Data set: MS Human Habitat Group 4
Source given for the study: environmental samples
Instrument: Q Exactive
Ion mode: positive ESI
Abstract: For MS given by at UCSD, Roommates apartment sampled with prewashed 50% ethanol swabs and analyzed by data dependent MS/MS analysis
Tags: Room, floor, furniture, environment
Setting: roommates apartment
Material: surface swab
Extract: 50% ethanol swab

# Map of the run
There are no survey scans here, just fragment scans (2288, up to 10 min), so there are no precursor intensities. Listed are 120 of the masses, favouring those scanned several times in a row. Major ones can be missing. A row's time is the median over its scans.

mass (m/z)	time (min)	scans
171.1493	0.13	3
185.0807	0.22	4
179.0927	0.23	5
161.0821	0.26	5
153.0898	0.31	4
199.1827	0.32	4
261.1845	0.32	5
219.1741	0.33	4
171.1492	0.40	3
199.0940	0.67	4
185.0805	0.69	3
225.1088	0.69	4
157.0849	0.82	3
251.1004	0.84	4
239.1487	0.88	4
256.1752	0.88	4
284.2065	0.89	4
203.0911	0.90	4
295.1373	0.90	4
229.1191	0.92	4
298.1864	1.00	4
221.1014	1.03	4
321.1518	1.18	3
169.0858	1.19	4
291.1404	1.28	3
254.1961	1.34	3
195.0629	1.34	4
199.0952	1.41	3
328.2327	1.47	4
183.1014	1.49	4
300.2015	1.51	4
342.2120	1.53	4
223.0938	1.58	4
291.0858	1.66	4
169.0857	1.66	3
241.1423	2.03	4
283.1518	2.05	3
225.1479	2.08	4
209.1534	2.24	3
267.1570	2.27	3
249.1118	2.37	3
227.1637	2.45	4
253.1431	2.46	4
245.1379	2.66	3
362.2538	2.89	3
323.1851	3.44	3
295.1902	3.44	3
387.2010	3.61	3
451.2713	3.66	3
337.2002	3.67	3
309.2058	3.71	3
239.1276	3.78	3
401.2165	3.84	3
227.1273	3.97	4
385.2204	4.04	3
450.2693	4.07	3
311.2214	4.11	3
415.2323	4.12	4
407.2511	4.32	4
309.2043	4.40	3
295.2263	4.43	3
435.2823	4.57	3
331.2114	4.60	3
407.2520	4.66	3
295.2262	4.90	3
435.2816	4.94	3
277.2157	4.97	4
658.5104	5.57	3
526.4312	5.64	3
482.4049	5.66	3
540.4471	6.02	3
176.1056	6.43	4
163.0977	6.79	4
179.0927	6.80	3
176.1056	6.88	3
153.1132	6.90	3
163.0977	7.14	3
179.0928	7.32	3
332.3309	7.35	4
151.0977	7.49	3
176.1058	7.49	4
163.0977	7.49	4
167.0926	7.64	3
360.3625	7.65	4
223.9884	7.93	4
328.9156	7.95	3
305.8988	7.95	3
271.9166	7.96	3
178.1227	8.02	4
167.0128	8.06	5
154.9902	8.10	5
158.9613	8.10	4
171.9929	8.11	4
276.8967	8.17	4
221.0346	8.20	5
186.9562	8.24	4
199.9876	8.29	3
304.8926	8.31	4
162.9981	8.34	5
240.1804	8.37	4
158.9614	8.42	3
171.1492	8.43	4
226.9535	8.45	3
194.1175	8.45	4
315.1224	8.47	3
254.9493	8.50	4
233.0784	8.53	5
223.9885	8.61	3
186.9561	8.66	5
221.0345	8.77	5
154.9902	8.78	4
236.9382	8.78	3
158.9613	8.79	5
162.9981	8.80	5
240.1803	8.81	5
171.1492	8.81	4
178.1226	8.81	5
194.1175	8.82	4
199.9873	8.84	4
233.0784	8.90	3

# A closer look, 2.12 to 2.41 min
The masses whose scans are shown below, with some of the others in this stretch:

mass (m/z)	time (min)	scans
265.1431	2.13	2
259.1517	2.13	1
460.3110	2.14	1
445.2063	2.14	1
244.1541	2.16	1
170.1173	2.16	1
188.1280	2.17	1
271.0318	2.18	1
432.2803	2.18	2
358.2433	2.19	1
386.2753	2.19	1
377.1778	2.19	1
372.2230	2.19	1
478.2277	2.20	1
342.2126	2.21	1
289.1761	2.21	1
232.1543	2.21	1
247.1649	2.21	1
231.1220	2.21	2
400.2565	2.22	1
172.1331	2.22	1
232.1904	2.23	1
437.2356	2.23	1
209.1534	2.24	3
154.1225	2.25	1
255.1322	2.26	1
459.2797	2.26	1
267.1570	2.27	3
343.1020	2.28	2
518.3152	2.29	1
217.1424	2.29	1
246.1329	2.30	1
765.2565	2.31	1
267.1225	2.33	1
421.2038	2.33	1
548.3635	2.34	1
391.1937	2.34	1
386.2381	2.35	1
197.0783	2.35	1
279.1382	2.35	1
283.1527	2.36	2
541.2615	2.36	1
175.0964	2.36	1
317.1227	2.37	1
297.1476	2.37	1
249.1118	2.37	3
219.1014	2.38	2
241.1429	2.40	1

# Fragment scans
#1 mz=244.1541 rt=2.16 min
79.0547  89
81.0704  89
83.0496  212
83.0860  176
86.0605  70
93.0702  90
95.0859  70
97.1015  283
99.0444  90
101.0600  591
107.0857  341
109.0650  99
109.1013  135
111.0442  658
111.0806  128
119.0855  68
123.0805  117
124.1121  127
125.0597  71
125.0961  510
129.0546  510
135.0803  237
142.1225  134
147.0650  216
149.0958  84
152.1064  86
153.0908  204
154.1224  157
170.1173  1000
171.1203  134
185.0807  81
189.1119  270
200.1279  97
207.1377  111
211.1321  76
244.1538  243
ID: Composition C12H22NO4+; not identified further.
Fragment ions:
  244.1538 = C12H22NO4+ (precursor)
  200.1279 = C10H18NO3+ (C2H4O lost)
  189.1119 = C9H17O4+ (C3H5N lost)
  185.0807 = C9H13O4+ (C3H9N lost)
  170.1173 = C9H16NO2+ (C3H6O2 lost)
  154.1224 = C9H16NO+ (C3H6O3 lost)
  153.0908 = C9H13O2+ (C3H9NO2 lost)
  152.1064 = C9H14NO+ (C3H8O3 lost)
  149.0958 = C10H13O+
  147.0650 = C6H11O4+ (C6H11N lost)
  135.0803 = C9H11O+
  129.0546 = C6H9O3+
  125.0597 = C7H9O2+
  119.0855 = C9H11+
  111.0806 = C7H11O+
  111.0442 = C6H7O2+
  109.1013 = C8H13+
  109.0650 = C7H9O+
  107.0857 = C8H11+
  101.0600 = C5H9O2+
  99.0444 = C5H7O2+
  97.1015 = C7H13+
  95.0859 = C7H11+
  93.0702 = C7H9+
  83.0860 = C6H11+
  83.0496 = C5H7O+
  81.0704 = C6H9+
  79.0547 = C6H7+

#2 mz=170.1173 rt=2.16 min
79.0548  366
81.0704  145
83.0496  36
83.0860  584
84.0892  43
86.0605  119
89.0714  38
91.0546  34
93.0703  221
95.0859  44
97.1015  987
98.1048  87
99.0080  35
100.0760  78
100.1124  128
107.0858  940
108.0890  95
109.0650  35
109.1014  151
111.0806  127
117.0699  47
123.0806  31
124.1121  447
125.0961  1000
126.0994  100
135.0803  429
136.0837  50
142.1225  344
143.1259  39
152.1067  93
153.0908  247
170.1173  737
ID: Composition C9H16NO2+; not identified further.
Fragment ions:
  170.1173 = C9H16NO2+ (precursor)
  153.0908 = C9H13O2+ (NH3 lost)
  152.1067 = C9H14NO+ (H2O lost)
  142.1225 = C8H16NO+ (CO lost)
  135.0803 = C9H11O+ (H2O + NH3 lost)
  124.1121 = C8H14N+ (CH2O2 lost)
  117.0699 = C9H9+ (2 H2O + NH3 lost)
  111.0806 = C7H11O+ (C2H5NO lost)
  109.1014 = C8H13+ (CH3NO2 lost)
  107.0858 = C8H11+ (CH5NO2 lost)
  100.1124 = C6H14N+ (C3H2O2 lost)
  100.0760 = C5H10NO+ (C4H6O lost)
  97.1015 = C7H13+ (C2H3NO2 lost)
  95.0859 = C7H11+ (C2H5NO2 lost)
  93.0703 = C7H9+ (C2H7NO2 lost)
  86.0605 = C4H8NO+ (C5H8O lost)
  83.0860 = C6H11+ (C3H5NO2 lost)
  81.0704 = C6H9+ (C3H7NO2 lost)
  79.0548 = C6H7+ (C3H9NO2 lost)

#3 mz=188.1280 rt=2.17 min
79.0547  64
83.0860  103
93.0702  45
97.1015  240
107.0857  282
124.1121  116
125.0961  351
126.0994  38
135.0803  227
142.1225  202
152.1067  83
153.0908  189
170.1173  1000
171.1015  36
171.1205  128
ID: Composition C9H18NO3+; not identified further. Class: Fatty Acyls.
Fragment ions:
  170.1173 = C9H16NO2+ (H2O lost)
  153.0908 = C9H13O2+ (H2O + NH3 lost)
  152.1067 = C9H14NO+ (2 H2O lost)
  142.1225 = C8H16NO+ (CH2O2 lost)
  135.0803 = C9H11O+ (2 H2O + NH3 lost)
  124.1121 = C8H14N+ (CH2O2 + H2O lost)
  107.0857 = C8H11+
  97.1015 = C7H13+ (C2H5NO3 lost)
  93.0702 = C7H9+
  83.0860 = C6H11+
  79.0547 = C6H7+

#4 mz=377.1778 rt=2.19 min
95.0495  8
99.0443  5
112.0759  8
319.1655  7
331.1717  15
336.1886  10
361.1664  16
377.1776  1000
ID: Composition C15H30NaO9+; not identified further. Another ion of the same compound would help confirm this.

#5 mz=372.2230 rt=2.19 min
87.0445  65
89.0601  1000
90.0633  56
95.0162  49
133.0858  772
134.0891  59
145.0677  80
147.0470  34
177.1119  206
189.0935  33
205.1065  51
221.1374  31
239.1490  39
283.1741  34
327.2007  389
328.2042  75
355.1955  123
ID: C15H34NO9+; most likely C15H30O9 as [M+NH4]+. No structure assigned. Class: Carboxylic acids and derivatives.
Fragment ions:
  355.1955 = C15H31O9+ (NH3 lost)
  327.2007 = C14H31O8+ (CH3NO lost)
  177.1119 = C8H17O4+
  89.0601 = C4H9O2+
  87.0445 = C4H7O2+
Chance of each structure for C15H30O9 [M+NH4]+:
  O=C(O)CCOCCOCCOCCOCCOCCOCCO 0.43
  COC(=O)COCCOCCOCCOCCOCCOCCO 0.09
  not listed 0.48

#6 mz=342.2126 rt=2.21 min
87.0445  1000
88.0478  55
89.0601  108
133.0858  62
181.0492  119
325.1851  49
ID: C14H32NO8+; most likely C14H28O8 as [M+NH4]+. No structure assigned.
Fragment ions:
  325.1851 = C14H29O8+ (NH3 lost)
  181.0492 = C9H9O4+
  89.0601 = C4H9O2+
  87.0445 = C4H7O2+
Chance of each structure for C14H28O8 [M+NH4]+:
  formylmethyl hexaethylene glycol, O=CCOCCOCCOCCOCCOCCOCCO 0.10
  CC(=O)OCCOCCOCCOCCOCCOCCO (in silico) 0.03
  not listed 0.87

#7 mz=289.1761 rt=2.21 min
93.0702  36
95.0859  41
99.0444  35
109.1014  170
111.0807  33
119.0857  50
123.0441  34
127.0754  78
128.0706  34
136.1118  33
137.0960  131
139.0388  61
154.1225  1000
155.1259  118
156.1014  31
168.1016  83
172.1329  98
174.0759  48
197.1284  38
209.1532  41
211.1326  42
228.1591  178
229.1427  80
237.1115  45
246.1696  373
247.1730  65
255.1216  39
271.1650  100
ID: C13H25N2O5+; most likely C13H24N2O5 as [M+H]+. No structure assigned.
Fragment ions:
  271.1650 = C13H23N2O4+ (H2O lost)
  246.1696 = C12H24NO4+ (HNCO lost)
  228.1591 = C12H22NO3+ (CH3NO2 lost)
  211.1326 = C12H19O3+ (CH6N2O2 lost)
  174.0759 = C7H12NO4+
  172.1329 = C9H18NO2+
  168.1016 = C9H14NO2+
  154.1225 = C9H16NO+
  139.0388 = C7H7O3+
  137.0960 = C9H13O+
  127.0754 = C7H11O2+
  119.0857 = C9H11+
  109.1014 = C8H13+
  95.0859 = C7H11+

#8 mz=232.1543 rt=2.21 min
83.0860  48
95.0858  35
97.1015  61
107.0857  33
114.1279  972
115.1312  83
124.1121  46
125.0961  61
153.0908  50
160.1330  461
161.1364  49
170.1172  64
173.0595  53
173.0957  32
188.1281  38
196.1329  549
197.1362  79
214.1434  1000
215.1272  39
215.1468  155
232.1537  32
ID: Composition C11H22NO4+; not identified further.
Fragment ions:
  232.1537 = C11H22NO4+ (precursor)
  214.1434 = C11H20NO3+ (H2O lost)
  196.1329 = C11H18NO2+ (2 H2O lost)
  170.1172 = C9H16NO2+ (C2H6O2 lost)
  160.1330 = C8H18NO2+ (C3H4O2 lost)
  153.0908 = C9H13O2+
  124.1121 = C8H14N+
  114.1279 = C7H16N+
  97.1015 = C7H13+
  83.0860 = C6H11+

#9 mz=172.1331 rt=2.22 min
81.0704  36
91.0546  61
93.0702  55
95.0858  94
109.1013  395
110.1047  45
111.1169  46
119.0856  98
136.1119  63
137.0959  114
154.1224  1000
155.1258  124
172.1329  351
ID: Composition C9H18NO2+; not identified further.
Fragment ions:
  172.1329 = C9H18NO2+ (precursor)
  154.1224 = C9H16NO+ (H2O lost)
  137.0959 = C9H13O+ (H2O + NH3 lost)
  136.1119 = C9H14N+ (2 H2O lost)
  119.0856 = C9H11+ (2 H2O + NH3 lost)
  111.1169 = C8H15+ (CH3NO2 lost)
  109.1013 = C8H13+ (CH5NO2 lost)
  95.0858 = C7H11+ (C2H7NO2 lost)
  93.0702 = C7H9+
  91.0546 = C7H7+

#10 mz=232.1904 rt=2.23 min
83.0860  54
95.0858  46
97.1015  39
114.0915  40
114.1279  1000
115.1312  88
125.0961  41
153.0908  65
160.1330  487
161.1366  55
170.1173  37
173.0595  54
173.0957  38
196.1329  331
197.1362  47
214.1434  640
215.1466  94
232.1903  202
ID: C12H26NO3+; most likely C12H25NO3 as [M+H]+. No structure assigned. Class: Carboxylic acids and derivatives.
Fragment ions:
  232.1903 = C12H26NO3+ (precursor)
  160.1330 = C8H18NO2+ (C4H8O lost)
  114.1279 = C7H16N+
  114.0915 = C6H12NO+
  95.0858 = C7H11+
  83.0860 = C6H11+

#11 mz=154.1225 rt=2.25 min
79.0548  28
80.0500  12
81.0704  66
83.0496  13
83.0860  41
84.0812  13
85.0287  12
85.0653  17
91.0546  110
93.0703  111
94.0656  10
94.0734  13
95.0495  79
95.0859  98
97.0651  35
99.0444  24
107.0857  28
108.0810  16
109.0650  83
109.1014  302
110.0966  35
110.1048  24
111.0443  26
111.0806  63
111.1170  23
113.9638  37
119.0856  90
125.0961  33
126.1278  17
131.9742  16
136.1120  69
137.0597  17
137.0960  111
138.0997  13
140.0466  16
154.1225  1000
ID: Composition C9H16NO+; not identified further.
Fragment ions:
  154.1225 = C9H16NO+ (precursor)
  137.0960 = C9H13O+ (NH3 lost)
  136.1120 = C9H14N+ (H2O lost)
  126.1278 = C8H16N+ (CO lost)
  119.0856 = C9H11+ (H2O + NH3 lost)
  111.1170 = C8H15+ (HNCO lost)
  111.0806 = C7H11O+ (C2H5N lost)
  110.0966 = C7H12N+ (C2H4O lost)
  109.1014 = C8H13+ (CH3NO lost)
  109.0650 = C7H9O+ (C2H7N lost)
  108.0810 = C7H10N+ (C2H6O lost)
  107.0857 = C8H11+ (CH5NO lost)
  97.0651 = C6H9O+ (C3H7N lost)
  95.0859 = C7H11+ (C2H5NO lost)
  95.0495 = C6H7O+ (C3H9N lost)
  93.0703 = C7H9+ (C2H7NO lost)
  91.0546 = C7H7+
  85.0653 = C5H9O+ (C4H7N lost)
  84.0812 = C5H10N+ (C4H6O lost)
  83.0860 = C6H11+ (C3H5NO lost)
  83.0496 = C5H7O+ (C4H9N lost)
  81.0704 = C6H9+ (C3H7NO lost)
  80.0500 = C5H6N+ (C4H10O lost)
  79.0548 = C6H7+ (C3H9NO lost)

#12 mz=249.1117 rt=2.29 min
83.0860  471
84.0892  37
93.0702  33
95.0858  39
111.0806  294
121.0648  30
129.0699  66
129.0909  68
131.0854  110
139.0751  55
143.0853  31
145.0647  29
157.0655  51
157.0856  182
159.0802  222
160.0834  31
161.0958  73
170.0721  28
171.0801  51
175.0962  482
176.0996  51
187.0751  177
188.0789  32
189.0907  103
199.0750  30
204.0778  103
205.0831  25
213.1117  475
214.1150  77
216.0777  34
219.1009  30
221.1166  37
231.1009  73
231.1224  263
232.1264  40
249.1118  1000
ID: Composition C14H17O4+; not identified further.
Fragment ions:
  249.1118 = C14H17O4+ (precursor)
  221.1166 = C13H17O3+ (CO lost)
  204.0778 = C12H12O3+•
  199.0750 = C13H11O2+
  189.0907 = C12H13O2+ (C2H4O2 lost)
  187.0751 = C12H11O2+ (C2H6O2 lost)
  171.0801 = C12H11O+ (C2H6O3 lost)
  161.0958 = C11H13O+ (C3H4O3 lost)
  159.0802 = C11H11O+ (C3H6O3 lost)
  157.0856 = C8H13O3+ (C6H4O lost)
  157.0655 = C11H9O+ (C3H8O3 lost)
  145.0647 = C10H9O+
  143.0853 = C11H11+
  139.0751 = C8H11O2+
  131.0854 = C10H11+
  129.0909 = C7H13O2+
  129.0699 = C10H9+
  121.0648 = C8H9O+
  111.0806 = C7H11O+
  95.0858 = C7H11+
  93.0702 = C7H9+
  83.0860 = C6H11+

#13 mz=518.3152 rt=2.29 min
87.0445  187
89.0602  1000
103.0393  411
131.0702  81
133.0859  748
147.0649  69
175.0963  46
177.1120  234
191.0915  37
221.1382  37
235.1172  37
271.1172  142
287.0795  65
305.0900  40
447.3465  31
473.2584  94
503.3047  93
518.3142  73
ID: C22H48NO12+; most likely C22H44O12 as [M+NH4]+. No structure assigned. Class: Carboxylic acids and derivatives.
Fragment ions:
  518.3142 = C22H48NO12+ (precursor)
  473.2584 = C20H41O12+ (C2H7N lost)
  271.1172 = C13H19O6+
  177.1120 = C8H17O4+
  175.0963 = C8H15O4+
  147.0649 = C6H11O4+
  131.0702 = C6H11O3+
  103.0393 = C4H7O3+
  89.0602 = C4H9O2+
  87.0445 = C4H7O2+
Chance of each structure for C22H44O12 [M+NH4]+:
  CCOC(=O)COCCOCCOCCOCCOCCOCCOCCOCCOCCO (in silico) 0.20
  COC(=O)CCOCCOCCOCCOCCOCCOCCOCCOCCOCCO 0.03
  not listed 0.77

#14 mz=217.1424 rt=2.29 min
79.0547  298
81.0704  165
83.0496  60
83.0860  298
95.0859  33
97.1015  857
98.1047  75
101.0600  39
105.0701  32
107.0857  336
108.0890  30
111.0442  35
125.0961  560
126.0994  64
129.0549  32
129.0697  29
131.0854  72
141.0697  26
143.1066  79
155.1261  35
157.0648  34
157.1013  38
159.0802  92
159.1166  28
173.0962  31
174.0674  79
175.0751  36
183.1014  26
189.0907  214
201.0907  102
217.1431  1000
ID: C11H21O4+; most likely C11H20O4 as [M+H]+. No structure assigned.
Fragment ions:
  217.1431 = C11H21O4+ (precursor)
  143.1066 = C8H15O2+ (C3H6O2 lost)
  131.0854 = C10H11+
  111.0442 = C6H7O2+
  107.0857 = C8H11+
  101.0600 = C5H9O2+
  97.1015 = C7H13+
  83.0860 = C6H11+
  83.0496 = C5H7O+
  81.0704 = C6H9+
  79.0547 = C6H7+

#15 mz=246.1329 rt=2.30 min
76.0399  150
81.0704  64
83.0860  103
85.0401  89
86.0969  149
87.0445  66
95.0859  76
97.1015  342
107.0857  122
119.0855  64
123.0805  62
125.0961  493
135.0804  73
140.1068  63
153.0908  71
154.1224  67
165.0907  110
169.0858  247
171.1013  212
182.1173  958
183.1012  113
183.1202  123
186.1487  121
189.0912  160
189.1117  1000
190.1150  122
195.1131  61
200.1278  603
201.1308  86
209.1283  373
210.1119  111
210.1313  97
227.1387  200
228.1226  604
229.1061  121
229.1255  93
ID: Composition C11H20NO5+; not identified further. Class: Carboxylic acids and derivatives.
Fragment ions:
  228.1226 = C11H18NO4+ (H2O lost)
  210.1119 = C11H16NO3+ (2 H2O lost)
  200.1278 = C10H18NO3+ (CH2O2 lost)
  189.1117 = C9H17O4+ (C2H3NO lost)
  183.1012 = C10H15O3+ (CH5NO2 lost)
  182.1173 = C10H16NO2+ (CH2O2 + H2O lost)
  171.1013 = C9H15O3+ (C2H5NO2 lost)
  169.0858 = C9H13O3+ (C2H7NO2 lost)
  165.0907 = C10H13O2+
  154.1224 = C9H16NO+ (C2H4O4 lost)
  153.0908 = C9H13O2+ (C2H7NO3 lost)
  140.1068 = C8H14NO+
  135.0804 = C9H11O+
  119.0855 = C9H11+
  107.0857 = C8H11+
  97.1015 = C7H13+
  95.0859 = C7H11+
  87.0445 = C4H7O2+
  86.0969 = C5H12N+
  83.0860 = C6H11+
  81.0704 = C6H9+
  76.0399 = C2H6NO2+

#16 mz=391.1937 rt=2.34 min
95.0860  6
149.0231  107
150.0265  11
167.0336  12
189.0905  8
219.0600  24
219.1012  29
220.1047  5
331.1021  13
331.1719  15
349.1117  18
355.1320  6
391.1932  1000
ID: C16H32NaO9+; most likely C16H32O9 as [M+Na]+. No structure assigned. Another ion of the same compound would help confirm this.
Fragment ions:
  391.1932 = C16H32NaO9+ (precursor)
  331.1719 = C14H28NaO7+ (C2H4O2 lost)
  219.1012 = C13H15O3+
  189.0905 = C12H13O2+
  167.0336 = C8H7O4+
  149.0231 = C8H5O3+
  95.0860 = C7H11+

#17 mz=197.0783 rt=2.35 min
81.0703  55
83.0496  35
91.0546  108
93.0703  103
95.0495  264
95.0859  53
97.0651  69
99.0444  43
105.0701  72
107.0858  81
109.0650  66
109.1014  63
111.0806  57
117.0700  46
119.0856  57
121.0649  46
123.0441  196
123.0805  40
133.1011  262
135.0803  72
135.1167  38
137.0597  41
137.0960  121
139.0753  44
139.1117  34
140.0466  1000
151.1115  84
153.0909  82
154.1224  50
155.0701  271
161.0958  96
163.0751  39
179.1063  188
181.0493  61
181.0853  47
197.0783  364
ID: Composition C8H14NaO4+; not identified further. Another ion of the same compound would help confirm this.

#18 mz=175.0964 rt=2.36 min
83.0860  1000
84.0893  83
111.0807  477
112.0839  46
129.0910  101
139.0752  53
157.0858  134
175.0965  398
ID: [M+H]+ of Suberic acid (C8H14O4); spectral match. O=C(O)CCCCCCC(=O)O In shorthand, FA 8:1;O2. Belongs to Fatty Acyls.
Fragment ions:
  175.0965 = C8H15O4+ (precursor)
  157.0858 = C8H13O3+ (H2O lost)
  139.0752 = C8H11O2+ (2 H2O lost)
  129.0910 = C7H13O2+ (CH2O2 lost)
  111.0807 = C7H11O+ (CH2O2 + H2O lost)
  83.0860 = C6H11+ (C2H4O4 lost)

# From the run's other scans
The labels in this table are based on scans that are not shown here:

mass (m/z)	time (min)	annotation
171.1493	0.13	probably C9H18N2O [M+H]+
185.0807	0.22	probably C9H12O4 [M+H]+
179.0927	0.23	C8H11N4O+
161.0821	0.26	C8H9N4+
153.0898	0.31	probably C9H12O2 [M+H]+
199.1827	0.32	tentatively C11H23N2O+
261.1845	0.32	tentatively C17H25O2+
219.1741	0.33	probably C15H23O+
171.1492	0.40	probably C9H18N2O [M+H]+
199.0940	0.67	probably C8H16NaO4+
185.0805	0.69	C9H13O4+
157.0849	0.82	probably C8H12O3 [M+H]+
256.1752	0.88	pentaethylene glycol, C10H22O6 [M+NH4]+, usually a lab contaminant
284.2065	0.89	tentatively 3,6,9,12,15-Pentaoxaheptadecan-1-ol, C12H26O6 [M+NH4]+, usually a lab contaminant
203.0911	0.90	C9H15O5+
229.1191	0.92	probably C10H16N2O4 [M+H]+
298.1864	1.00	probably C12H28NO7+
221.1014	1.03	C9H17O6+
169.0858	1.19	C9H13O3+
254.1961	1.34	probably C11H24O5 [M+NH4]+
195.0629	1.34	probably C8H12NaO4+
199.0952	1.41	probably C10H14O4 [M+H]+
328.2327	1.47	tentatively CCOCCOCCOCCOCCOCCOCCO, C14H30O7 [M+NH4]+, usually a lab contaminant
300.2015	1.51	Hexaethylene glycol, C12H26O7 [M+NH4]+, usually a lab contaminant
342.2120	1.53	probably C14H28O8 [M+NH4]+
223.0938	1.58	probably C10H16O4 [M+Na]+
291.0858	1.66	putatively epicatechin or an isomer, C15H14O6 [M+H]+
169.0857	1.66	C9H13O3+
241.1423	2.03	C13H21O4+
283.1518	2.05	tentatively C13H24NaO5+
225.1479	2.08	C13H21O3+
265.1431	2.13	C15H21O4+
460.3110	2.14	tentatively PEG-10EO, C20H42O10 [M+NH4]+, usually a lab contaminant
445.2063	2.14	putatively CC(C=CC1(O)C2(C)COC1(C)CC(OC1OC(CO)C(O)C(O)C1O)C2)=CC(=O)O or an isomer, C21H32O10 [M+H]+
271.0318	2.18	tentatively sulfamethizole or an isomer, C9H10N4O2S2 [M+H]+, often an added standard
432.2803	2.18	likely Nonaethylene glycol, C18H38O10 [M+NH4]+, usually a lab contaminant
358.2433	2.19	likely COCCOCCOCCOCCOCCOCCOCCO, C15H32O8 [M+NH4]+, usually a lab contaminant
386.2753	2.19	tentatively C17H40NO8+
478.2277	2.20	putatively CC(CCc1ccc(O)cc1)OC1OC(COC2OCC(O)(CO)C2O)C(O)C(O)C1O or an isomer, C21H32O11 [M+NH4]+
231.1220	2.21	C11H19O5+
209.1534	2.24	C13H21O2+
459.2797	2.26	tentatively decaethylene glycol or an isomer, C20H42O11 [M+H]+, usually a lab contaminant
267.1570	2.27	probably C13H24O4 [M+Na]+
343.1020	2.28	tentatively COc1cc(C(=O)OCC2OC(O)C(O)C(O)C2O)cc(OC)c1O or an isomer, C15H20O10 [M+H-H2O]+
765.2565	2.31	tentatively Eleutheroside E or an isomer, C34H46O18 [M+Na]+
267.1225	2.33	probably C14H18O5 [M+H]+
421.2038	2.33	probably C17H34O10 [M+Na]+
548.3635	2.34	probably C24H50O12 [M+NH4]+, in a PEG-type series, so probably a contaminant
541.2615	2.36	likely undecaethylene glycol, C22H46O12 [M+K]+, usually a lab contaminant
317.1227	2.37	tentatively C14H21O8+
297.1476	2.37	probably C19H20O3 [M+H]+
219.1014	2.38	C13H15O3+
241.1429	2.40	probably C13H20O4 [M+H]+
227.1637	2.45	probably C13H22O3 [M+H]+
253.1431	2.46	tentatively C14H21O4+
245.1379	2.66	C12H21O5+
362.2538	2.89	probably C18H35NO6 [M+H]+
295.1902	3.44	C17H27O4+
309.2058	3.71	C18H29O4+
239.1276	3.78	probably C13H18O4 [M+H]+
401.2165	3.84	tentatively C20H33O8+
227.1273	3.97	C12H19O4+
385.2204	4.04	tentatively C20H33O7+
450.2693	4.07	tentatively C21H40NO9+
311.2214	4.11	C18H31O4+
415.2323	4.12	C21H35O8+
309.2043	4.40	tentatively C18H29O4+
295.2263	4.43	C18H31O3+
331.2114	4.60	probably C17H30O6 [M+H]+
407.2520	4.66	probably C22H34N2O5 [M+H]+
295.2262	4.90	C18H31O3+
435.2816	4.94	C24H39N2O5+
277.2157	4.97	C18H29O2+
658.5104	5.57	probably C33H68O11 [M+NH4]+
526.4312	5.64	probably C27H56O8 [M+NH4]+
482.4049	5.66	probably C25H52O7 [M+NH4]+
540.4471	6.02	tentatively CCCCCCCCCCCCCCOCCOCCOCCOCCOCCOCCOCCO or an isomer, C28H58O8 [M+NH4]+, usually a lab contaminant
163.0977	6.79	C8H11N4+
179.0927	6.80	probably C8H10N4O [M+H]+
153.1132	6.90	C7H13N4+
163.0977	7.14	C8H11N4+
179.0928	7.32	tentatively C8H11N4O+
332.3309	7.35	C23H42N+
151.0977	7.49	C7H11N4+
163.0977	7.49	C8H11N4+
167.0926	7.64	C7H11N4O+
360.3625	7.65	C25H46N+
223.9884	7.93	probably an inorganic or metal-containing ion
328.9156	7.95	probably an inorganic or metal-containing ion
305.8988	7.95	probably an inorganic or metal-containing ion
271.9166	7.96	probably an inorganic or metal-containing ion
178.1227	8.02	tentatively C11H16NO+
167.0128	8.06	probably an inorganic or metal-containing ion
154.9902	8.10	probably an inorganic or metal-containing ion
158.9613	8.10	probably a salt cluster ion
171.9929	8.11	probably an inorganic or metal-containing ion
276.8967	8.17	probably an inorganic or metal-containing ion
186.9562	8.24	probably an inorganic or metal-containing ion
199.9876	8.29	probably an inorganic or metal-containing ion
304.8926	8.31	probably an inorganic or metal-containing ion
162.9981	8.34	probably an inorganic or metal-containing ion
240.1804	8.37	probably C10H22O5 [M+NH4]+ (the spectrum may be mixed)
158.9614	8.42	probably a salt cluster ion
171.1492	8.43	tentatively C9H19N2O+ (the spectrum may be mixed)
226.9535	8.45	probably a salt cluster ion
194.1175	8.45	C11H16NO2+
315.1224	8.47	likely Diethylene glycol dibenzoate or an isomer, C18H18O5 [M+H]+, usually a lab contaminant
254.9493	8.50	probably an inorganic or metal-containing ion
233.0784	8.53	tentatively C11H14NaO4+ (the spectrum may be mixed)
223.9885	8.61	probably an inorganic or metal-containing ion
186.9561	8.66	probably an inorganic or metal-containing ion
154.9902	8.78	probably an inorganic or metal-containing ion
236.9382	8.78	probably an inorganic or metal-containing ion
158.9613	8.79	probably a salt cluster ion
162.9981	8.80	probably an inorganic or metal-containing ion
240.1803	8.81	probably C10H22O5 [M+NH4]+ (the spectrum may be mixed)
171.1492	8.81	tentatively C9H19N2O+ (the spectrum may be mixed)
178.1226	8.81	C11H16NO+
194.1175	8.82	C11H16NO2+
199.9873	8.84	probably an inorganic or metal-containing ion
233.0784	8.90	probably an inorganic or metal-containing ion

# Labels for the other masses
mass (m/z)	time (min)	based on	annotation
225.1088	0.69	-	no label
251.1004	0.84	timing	probably [M+Na]+ of the molecule that gives 229.1191 (C10H16N2O4)
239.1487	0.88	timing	probably [M+H]+ of the molecule that gives 256.1752 (pentaethylene glycol), usually a lab contaminant
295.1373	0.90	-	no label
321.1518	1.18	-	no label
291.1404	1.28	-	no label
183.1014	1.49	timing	probably [M+H-H2O]+ of the molecule that gives 223.0938 (C10H16O4)
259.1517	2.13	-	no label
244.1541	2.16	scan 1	C12H22NO4+
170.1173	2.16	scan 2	C9H16NO2+
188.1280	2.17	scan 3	C9H18NO3+
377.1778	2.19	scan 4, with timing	probably [M+Na]+ of the molecule that gives 372.2230 (C15H30O9)
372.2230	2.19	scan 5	probably C15H30O9 [M+NH4]+
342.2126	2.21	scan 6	probably C14H28O8 [M+NH4]+, in a PEG-type series, so probably a contaminant
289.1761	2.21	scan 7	probably C13H24N2O5 [M+H]+
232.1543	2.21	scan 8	C11H22NO4+
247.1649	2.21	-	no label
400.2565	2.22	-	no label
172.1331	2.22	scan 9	C9H18NO2+
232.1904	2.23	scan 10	probably C12H25NO3 [M+H]+
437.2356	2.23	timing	probably [M+Na]+ of the molecule that gives 432.2803 (likely Nonaethylene glycol), usually a lab contaminant
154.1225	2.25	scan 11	C9H16NO+
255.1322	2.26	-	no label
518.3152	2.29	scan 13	probably C22H44O12 [M+NH4]+, in a PEG-type series, so probably a contaminant
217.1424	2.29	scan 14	probably C11H20O4 [M+H]+
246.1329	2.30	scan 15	C11H20NO5+
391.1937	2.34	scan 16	probably C16H32O9 [M+Na]+
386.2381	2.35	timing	probably [M+NH4]+ of the molecule that gives 391.1937 (C16H32O9)
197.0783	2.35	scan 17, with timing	probably [M+Na]+ of the molecule that gives 175.0964 (putatively Suberic acid)
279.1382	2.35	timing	probably [M+H-H2O]+ of the molecule that gives 297.1476 (C19H20O3)
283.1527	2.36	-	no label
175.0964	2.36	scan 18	putatively Suberic acid, C8H14O4 [M+H]+
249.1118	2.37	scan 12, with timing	probably [M+H-H2O]+ of the molecule that gives 267.1225 (C14H18O5)
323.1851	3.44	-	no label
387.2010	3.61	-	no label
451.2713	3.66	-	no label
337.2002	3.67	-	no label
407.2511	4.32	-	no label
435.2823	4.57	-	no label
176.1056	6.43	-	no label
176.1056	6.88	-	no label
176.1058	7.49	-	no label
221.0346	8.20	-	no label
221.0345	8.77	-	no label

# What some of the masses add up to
- At 0.88 min, 2 masses probably come from one molecule, pentaethylene glycol (C10H22O6), usually a lab contaminant: 256.1752 [M+NH4]+ and 239.1487 [M+H]+.
- At 0.92 min, 2 masses probably come from one molecule, C10H16N2O4: 229.1191 [M+H]+ and 251.1004 [M+Na]+.
- At 1.58 min, 2 masses probably come from one molecule, C10H16O4: 223.0938 [M+Na]+ and 183.1014 [M+H-H2O]+.
- At 2.18 min, 2 masses probably come from one molecule, likely Nonaethylene glycol (C18H38O10), usually a lab contaminant: 432.2803 [M+NH4]+ and 437.2356 [M+Na]+.
- At 2.19 min, 2 masses probably come from one molecule, C15H30O9: 372.2230 [M+NH4]+ and 377.1778 [M+Na]+.
- At 2.33 min, 2 masses probably come from one molecule, C14H18O5: 267.1225 [M+H]+ and 249.1118 [M+H-H2O]+.
- At 2.34 min, 2 masses probably come from one molecule, C16H32O9: 391.1937 [M+Na]+ and 386.2381 [M+NH4]+.
- At 2.36 min, 2 masses probably come from one molecule, putatively Suberic acid (C8H14O4): 175.0964 [M+H]+ and 197.0783 [M+Na]+.
- At 2.37 min, 2 masses probably come from one molecule, C19H20O3: 297.1476 [M+H]+ and 279.1382 [M+H-H2O]+.